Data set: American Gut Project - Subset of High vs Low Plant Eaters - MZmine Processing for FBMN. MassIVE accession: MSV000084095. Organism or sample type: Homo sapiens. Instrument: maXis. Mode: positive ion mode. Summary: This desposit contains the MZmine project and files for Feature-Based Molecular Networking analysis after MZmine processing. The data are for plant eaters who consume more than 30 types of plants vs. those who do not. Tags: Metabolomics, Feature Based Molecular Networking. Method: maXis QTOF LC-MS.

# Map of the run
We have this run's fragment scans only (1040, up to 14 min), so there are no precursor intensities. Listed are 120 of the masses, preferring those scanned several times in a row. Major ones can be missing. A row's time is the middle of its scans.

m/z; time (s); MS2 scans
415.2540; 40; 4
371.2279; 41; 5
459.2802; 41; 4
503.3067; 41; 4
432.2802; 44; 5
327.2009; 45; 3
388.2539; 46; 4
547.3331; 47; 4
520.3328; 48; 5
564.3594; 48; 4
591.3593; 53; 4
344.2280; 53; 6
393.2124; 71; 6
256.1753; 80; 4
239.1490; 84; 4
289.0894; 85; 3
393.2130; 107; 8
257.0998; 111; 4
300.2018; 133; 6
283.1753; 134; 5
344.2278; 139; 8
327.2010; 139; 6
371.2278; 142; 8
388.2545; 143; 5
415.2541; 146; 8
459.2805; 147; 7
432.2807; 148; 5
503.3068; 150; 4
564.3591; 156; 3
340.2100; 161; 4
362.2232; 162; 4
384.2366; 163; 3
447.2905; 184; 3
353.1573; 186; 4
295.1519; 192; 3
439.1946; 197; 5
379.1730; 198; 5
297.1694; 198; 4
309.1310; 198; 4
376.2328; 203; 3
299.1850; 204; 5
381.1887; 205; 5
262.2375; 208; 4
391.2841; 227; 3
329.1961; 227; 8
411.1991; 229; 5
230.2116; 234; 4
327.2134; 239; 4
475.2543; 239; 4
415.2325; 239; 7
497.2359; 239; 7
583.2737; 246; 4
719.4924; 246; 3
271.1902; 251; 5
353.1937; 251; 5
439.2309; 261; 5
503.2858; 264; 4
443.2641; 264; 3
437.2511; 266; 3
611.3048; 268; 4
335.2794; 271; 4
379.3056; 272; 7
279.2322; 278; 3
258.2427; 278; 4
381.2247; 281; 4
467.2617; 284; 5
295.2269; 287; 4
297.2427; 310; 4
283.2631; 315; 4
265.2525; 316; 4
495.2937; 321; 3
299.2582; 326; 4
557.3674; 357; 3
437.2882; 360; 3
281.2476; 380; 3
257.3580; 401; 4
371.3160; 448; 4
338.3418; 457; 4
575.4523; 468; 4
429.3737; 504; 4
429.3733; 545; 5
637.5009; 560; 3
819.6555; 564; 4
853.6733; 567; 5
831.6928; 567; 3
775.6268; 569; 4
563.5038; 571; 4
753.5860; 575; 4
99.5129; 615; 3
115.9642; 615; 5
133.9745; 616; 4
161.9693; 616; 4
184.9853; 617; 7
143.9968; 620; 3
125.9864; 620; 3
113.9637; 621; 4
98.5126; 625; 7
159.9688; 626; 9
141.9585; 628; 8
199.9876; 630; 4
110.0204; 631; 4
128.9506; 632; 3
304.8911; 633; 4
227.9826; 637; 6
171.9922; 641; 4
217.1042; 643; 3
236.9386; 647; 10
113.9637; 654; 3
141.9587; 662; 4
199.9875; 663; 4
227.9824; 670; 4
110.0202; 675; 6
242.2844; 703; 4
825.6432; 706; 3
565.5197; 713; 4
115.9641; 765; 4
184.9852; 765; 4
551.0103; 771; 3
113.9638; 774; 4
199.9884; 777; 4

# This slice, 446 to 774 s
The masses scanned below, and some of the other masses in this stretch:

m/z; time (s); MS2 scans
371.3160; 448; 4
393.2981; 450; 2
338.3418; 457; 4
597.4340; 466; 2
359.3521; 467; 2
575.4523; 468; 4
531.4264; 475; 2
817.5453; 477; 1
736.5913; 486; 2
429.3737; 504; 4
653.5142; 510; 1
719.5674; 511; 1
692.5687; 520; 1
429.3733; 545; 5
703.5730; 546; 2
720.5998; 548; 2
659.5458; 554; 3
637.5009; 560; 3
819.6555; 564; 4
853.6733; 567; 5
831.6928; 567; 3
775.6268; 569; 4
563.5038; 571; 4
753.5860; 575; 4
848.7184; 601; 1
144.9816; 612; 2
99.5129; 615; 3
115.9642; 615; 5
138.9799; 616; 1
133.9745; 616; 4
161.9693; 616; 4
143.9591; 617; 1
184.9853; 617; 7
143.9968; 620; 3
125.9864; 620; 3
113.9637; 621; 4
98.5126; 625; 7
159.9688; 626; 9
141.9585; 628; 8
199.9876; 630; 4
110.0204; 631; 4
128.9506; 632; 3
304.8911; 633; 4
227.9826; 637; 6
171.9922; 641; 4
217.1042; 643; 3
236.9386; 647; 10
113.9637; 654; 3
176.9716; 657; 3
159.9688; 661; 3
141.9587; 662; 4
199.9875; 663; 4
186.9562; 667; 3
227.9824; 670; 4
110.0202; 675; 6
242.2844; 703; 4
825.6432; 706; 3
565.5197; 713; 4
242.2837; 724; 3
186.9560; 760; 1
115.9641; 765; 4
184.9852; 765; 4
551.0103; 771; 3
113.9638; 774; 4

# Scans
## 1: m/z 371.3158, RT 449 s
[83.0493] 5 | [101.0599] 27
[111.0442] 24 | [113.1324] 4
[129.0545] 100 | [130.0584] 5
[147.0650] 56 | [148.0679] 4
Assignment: [M+H]+, C22H42O4, CCCCC(CC)COC(=O)CCCCC(=O)OCC(CC)CCCC, Di(2-ethylhexyl) adipate [level 2]. Belongs to Fatty Acyls.
Assigned peaks:
  147.0650: C6H11O4+
  129.0545: C6H9O3+
  111.0442: C6H7O2+
  101.0599: C5H9O2+

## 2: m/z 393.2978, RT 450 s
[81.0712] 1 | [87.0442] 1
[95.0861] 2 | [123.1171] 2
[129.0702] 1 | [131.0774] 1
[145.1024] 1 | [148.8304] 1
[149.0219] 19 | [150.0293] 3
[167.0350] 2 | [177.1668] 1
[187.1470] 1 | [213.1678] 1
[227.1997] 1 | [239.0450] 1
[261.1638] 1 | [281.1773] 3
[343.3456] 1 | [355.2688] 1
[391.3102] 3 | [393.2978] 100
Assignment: Elutes with scan 1, and together they fit one molecule, C22H42O4, as [M+H]+ there and [M+Na]+ here. So this ion is probably C22H42NaO4+.
Assigned peaks:
  393.2978: C22H42NaO4+ precursor
  227.1997: C14H27O2+
  129.0702: C10H9+
  123.1171: C9H15+
  95.0861: C7H11+
  87.0442: C4H7O2+
Chance of each structure for C22H42O4 [M+Na]+:
  Dioctyl adipate, CCCCCCCCOC(=O)CCCCC(=O)OCCCCCCCC, p=0.16
  something else, p=0.84

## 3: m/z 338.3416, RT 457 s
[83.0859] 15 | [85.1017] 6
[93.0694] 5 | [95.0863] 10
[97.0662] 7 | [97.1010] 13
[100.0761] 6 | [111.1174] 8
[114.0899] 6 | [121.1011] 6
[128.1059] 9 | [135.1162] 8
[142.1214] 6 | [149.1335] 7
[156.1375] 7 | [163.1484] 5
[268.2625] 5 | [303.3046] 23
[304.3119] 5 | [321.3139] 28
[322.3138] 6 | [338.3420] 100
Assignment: A weak lead: FA 22:1 amide, C22H43NO, [M+H]+. (p = 0.50).
Assigned peaks:
  338.3420: C22H44NO+ precursor
  321.3139: C22H41O+
  303.3046: C22H39+
  268.2625: C17H34NO+
  163.1484: C12H19+
  156.1375: C9H18NO+
  135.1162: C10H15+
  121.1011: C9H13+
  111.1174: C8H15+
  100.0761: C5H10NO+
  97.1010: C7H13+
  95.0863: C7H11+
  93.0694: C7H9+
  85.1017: C6H13+
  83.0859: C6H11+

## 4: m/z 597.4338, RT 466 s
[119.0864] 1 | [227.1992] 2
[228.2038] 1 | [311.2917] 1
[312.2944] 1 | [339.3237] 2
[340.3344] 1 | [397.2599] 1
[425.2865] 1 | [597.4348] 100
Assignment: Best ion formula, uncertain: C32H62NaO8+. A better scan would help confirm this.

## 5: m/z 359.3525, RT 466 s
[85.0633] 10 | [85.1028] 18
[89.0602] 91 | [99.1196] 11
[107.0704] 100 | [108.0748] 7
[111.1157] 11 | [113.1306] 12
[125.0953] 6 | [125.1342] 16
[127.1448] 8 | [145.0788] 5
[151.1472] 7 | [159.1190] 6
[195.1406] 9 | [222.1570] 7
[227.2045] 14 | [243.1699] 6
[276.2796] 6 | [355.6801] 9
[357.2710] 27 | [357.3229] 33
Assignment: Likely formula C22H46O3 ([M+H]+, ion C22H47O3+). A better scan would help confirm this. (p = 0.87).
Assigned peaks:
  125.0953: C8H13O+
  107.0704: C4H11O3+
Chance of each structure for C22H46O3 [M+H]+:
  2-(2-octadecoxyethoxy)ethanol, CCCCCCCCCCCCCCCCCCOCCOCCO, p=0.39
  2-[2-(16-methylheptadecoxy)ethoxy]ethanol, CC(C)CCCCCCCCCCCCCCCOCCOCCO, p=0.04
  something else, p=0.57

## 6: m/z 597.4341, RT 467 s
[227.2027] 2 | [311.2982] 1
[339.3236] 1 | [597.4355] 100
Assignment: Best ion formula, uncertain: C32H62NaO8+.

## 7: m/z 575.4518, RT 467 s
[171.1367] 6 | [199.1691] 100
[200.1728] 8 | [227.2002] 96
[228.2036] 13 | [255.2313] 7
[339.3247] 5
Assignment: [M+H]+ of C32H62O8; probably CCCCCCCCCCCC(=O)OCCOCCOCCOCCOCCOC(=O)CCCCCCCCC or a near isomer. (p = 0.71). Likely class: Glycerolipids.
Assigned peaks:
  339.3247: C22H43O2+
  255.2313: C16H31O2+
  227.2002: C14H27O2+
  199.1691: C12H23O2+

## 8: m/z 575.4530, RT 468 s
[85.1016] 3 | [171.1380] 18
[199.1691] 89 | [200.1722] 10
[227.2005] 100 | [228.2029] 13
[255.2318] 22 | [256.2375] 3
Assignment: [M+H]+ of C32H62O8; probably CCCCCCCCCCCC(=O)OCCOCCOCCOCCOCCOC(=O)CCCCCCCCC or a near isomer. (p = 0.71). Likely class: Glycerolipids.
Assigned peaks:
  255.2318: C16H31O2+
  227.2005: C14H27O2+
  199.1691: C12H23O2+
  171.1380: C10H19O2+

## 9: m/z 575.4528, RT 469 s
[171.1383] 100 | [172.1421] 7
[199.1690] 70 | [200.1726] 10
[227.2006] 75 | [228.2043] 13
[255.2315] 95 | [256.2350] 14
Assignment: Best ion formula, uncertain: C32H63O8+. (p = 0.64).
Assigned peaks:
  255.2315: C16H31O2+
  227.2006: C14H27O2+
  199.1690: C12H23O2+
  171.1383: C10H19O2+
Chance of each structure for C32H62O8 [M+H]+:
  CCCCCCCCCCCCCC(=O)OCCOCCOCCOCCOCCOC(=O)CCCCCCC (in silico), p=0.16
  something else, p=0.84

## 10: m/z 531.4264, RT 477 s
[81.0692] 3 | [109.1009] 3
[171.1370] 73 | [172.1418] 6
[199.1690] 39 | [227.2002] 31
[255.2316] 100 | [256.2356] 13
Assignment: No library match. Ranked ion formulas (unconfirmed): C31H55N4O3+, score 0.09.

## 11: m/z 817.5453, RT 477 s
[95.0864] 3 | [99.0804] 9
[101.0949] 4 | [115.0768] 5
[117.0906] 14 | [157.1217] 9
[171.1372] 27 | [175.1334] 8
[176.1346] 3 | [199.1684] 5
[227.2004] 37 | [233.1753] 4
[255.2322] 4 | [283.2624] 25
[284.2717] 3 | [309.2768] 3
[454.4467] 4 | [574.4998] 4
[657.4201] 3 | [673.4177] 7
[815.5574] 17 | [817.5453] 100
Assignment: Best ion formula, uncertain: C42H82KO12+. This ion alone may not settle the call. (p = 0.61).
Assigned peaks:
  817.5453: C42H82KO12+ precursor
  283.2624: C18H35O2+
  255.2322: C16H31O2+
  233.1753: C12H25O4+
  227.2004: C14H27O2+
  199.1684: C12H23O2+
  175.1334: C9H19O3+
  171.1372: C10H19O2+
  157.1217: C9H17O2+
  117.0906: C6H13O2+
  99.0804: C6H11O+
  95.0864: C7H11+

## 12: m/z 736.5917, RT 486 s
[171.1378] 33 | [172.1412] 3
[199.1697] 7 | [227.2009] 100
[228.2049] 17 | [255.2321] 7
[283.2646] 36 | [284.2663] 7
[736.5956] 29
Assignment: Likely formula C40H78O10 ([M+NH4]+, ion C40H82NO10+). (p = 0.85). Likely class: Glycerolipids. A better scan would help confirm this.
Assigned peaks:
  736.5956: C40H82NO10+ precursor
  255.2321: C16H31O2+
  227.2009: C14H27O2+
  199.1697: C12H23O2+
  171.1378: C10H19O2+
Chance of each structure for C40H78O10 [M+NH4]+:
  CCCCCCCCCCCCCC(=O)OCCOCCOCCOCCOCCOCCOCCOC(=O)CCCCCCCCCCC (in silico), p=0.15
  something else, p=0.85

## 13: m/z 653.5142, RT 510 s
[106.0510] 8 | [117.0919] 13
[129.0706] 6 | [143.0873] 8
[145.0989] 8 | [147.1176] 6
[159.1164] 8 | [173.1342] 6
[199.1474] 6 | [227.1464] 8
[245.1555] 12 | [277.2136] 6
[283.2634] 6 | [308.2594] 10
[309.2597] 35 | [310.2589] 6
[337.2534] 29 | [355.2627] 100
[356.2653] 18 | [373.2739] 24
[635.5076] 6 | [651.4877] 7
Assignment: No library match. Formula: undetermined. Fragments with one fitting formula: 159.1164 C12H15+, 129.0706 C10H9+.

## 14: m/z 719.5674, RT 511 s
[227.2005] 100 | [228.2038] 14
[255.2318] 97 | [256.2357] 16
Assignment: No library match. Ranked ion formulas (unconfirmed): C40H79O10+, score 0.62. The first would be C40H78O10 as [M+H]+. Under C40H79O10+: fragment formulas: 255.2318 C16H31O2+, 227.2005 C14H27O2+.

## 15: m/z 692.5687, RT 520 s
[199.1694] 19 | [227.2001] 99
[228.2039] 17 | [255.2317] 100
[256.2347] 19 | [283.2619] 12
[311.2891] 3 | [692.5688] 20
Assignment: Likely formula C38H74O9 ([M+NH4]+, ion C38H78NO9+). (p = 0.92).
Assigned peaks:
  692.5688: C38H78NO9+ precursor
  255.2317: C16H31O2+
  227.2001: C14H27O2+
  199.1694: C12H23O2+
Chance of each structure for C38H74O9 [M+NH4]+:
  CCCCCCCCCCCCCC(=O)OCCOCCOCCOCCOCCOCCOC(=O)CCCCCCCCCCC (in silico), p=0.22
  something else, p=0.78

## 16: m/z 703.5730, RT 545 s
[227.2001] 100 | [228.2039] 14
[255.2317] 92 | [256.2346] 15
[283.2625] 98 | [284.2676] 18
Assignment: [M+H]+ of C40H78O9; probably CCCCCCCCCCCCCCCC(=O)OCCOCCOCCOCCOCCOCCOC(=O)CCCCCCCCCCC or a near isomer. (p = 0.72).
Assigned peaks:
  283.2625: C18H35O2+
  255.2317: C16H31O2+
  227.2001: C14H27O2+

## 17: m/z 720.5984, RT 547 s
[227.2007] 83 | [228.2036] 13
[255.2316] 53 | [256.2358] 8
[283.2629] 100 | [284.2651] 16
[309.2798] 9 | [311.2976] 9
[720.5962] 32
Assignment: Appears at about the same time as scan 16, and together they fit one molecule, C40H78O9, as [M+H]+ there and [M+NH4]+ here. [M+NH4]+ of C40H78O9; probably CCCCCCCCCCCCCCCC(=O)OCCOCCOCCOCCOCCOCCOC(=O)CCCCCCCCCCC or a near isomer. (p = 0.77).
Assigned peaks:
  720.5962: C40H82NO9+ precursor
  309.2798: C20H37O2+
  283.2629: C18H35O2+
  255.2316: C16H31O2+
  227.2007: C14H27O2+

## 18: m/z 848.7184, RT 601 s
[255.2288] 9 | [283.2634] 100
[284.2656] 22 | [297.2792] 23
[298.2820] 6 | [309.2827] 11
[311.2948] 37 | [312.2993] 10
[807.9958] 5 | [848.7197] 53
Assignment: [M+NH4]+ of C48H94O10; a weak lead is CCCCCCCCCCCCCCCCCC(=O)OCCOCCOCCOCCOCCOCCOCCOC(=O)CCCCCCCCCCCCCCC or something close to it. (p = 0.52). Likely class: Glycerolipids.
Assigned peaks:
  848.7197: C48H98NO10+ precursor
  311.2948: C20H39O2+
  297.2792: C19H37O2+
  283.2634: C18H35O2+
Chance of each structure for C48H94O10 [M+NH4]+:
  CCCCCCCCCCCCCCCCCC(=O)OCCOCCOCCOCCOCCOCCOCCOC(=O)CCCCCCCCCCCCCCC, p=0.42
  something else, p=0.58

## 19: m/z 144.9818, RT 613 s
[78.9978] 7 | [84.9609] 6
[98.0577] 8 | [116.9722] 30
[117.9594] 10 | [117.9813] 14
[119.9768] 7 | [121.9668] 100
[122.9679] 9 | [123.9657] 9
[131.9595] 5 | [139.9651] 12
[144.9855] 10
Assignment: Likely inorganic or metal-containing ion. (p = 0.80)

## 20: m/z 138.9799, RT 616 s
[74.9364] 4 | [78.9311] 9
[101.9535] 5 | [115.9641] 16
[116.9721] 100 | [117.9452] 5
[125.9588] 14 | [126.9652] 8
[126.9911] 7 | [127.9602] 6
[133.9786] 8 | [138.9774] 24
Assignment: Likely inorganic or metal-containing ion. (p = 0.80)

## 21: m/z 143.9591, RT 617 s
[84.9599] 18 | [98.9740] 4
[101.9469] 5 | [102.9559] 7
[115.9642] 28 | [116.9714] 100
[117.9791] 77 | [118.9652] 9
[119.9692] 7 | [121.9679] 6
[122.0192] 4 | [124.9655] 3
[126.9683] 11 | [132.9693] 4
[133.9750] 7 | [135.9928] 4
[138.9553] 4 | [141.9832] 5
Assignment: Likely inorganic or metal-containing ion. (p = 0.80)

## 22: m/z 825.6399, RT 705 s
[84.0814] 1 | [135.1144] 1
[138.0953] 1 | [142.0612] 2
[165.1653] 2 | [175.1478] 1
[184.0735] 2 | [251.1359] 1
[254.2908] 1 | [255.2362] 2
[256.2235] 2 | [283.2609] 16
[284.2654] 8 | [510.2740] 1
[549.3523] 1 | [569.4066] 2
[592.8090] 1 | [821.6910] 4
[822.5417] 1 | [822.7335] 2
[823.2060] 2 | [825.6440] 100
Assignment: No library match. Formula: undetermined. Fragments with one fitting formula: 142.0612 C5H8N3O2+, 84.0814 C5H10N+.

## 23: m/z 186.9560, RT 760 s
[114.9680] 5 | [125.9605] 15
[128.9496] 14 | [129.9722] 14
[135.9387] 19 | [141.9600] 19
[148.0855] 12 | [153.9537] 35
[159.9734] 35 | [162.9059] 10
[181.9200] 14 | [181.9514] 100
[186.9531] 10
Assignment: Likely inorganic or metal-containing ion. (p = 0.65)

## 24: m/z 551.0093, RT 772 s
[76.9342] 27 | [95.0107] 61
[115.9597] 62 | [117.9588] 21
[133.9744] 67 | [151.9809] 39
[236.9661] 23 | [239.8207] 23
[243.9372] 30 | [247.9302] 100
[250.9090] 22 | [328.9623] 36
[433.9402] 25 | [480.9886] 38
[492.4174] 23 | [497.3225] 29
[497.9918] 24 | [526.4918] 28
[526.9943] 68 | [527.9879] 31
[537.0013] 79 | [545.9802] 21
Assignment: Likely inorganic or metal-containing ion. (p = 0.65)

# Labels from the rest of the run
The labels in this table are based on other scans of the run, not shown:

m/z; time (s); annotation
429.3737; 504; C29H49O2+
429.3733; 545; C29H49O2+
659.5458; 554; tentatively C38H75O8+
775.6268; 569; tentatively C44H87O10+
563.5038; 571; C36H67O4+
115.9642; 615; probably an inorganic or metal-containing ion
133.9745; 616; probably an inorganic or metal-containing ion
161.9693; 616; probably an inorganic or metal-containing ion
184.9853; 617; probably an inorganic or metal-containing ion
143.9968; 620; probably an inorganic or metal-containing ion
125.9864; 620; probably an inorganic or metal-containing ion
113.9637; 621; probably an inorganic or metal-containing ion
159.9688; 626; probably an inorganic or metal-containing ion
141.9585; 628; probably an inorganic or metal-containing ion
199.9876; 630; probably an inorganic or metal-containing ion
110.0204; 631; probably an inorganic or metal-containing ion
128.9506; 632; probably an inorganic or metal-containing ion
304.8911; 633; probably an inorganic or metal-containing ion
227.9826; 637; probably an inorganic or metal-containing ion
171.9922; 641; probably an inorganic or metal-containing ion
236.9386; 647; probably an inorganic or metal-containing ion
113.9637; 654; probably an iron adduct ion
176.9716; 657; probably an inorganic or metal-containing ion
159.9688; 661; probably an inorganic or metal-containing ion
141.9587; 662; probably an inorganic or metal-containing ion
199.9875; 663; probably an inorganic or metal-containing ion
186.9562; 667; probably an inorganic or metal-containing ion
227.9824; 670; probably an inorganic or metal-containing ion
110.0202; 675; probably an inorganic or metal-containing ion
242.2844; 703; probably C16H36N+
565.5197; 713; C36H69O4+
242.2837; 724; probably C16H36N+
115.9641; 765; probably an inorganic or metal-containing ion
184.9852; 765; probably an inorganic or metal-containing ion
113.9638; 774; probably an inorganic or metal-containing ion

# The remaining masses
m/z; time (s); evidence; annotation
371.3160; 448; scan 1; putatively Di(2-ethylhexyl) adipate, C22H42O4 [M+H]+, usually a lab contaminant
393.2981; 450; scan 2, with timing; probably [M+Na]+ of the molecule that gives 371.3160 (putatively Di(2-ethylhexyl) adipate), usually a lab contaminant
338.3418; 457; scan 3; tentatively FA 22:1 amide, C22H43NO [M+H]+, usually a lab contaminant
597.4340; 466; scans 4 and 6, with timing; probably [M+Na]+ of the molecule that gives 575.4523 (C32H62O8), usually a lab contaminant
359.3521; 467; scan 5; probably C22H46O3 [M+H]+
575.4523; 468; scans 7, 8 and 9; likely CCCCCCCCCCCC(=O)OCCOCCOCCOCCOCCOC(=O)CCCCCCCCC or an isomer, C32H62O8 [M+H]+, usually a lab contaminant
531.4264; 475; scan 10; unknown
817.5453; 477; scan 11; tentatively C42H82KO12+
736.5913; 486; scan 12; probably C40H78O10 [M+NH4]+
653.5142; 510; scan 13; unknown
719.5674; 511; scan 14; unknown
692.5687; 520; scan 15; probably C38H74O9 [M+NH4]+
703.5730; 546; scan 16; likely CCCCCCCCCCCCCCCC(=O)OCCOCCOCCOCCOCCOCCOC(=O)CCCCCCCCCCC or an isomer, C40H78O9 [M+H]+, usually a lab contaminant
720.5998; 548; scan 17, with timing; probably [M+NH4]+ of the molecule that gives 703.5730 (C40H78O9), usually a lab contaminant
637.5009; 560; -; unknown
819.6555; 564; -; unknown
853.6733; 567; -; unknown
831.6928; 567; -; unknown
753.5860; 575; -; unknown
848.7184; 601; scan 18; tentatively CCCCCCCCCCCCCCCCCC(=O)OCCOCCOCCOCCOCCOCCOCCOC(=O)CCCCCCCCCCCCCCC or an isomer, C48H94O10 [M+NH4]+, usually a lab contaminant
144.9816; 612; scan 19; probably an inorganic or metal-containing ion
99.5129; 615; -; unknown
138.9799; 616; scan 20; probably an inorganic or metal-containing ion
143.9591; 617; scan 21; probably an inorganic or metal-containing ion
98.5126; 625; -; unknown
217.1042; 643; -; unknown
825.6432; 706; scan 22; unknown
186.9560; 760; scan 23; probably an inorganic or metal-containing ion
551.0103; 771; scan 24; probably an inorganic or metal-containing ion

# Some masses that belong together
- At 448 s, 2 masses probably come from one molecule, putatively Di(2-ethylhexyl) adipate (C22H42O4), usually a lab contaminant: 371.3160 [M+H]+ and 393.2981 [M+Na]+.
- At 468 s, 2 masses probably come from one molecule, likely CCCCCCCCCCCC(=O)OCCOCCOCCOCCOCCOC(=O)CCCCCCCCC or an isomer (C32H62O8), usually a lab contaminant: 575.4523 [M+H]+ and 597.4340 [M+Na]+.
- At 546 s, 2 masses probably come from one molecule, likely CCCCCCCCCCCCCCCC(=O)OCCOCCOCCOCCOCCOCCOC(=O)CCCCCCCCCCC or an isomer (C40H78O9), usually a lab contaminant: 703.5730 [M+H]+ and 720.5998 [M+NH4]+.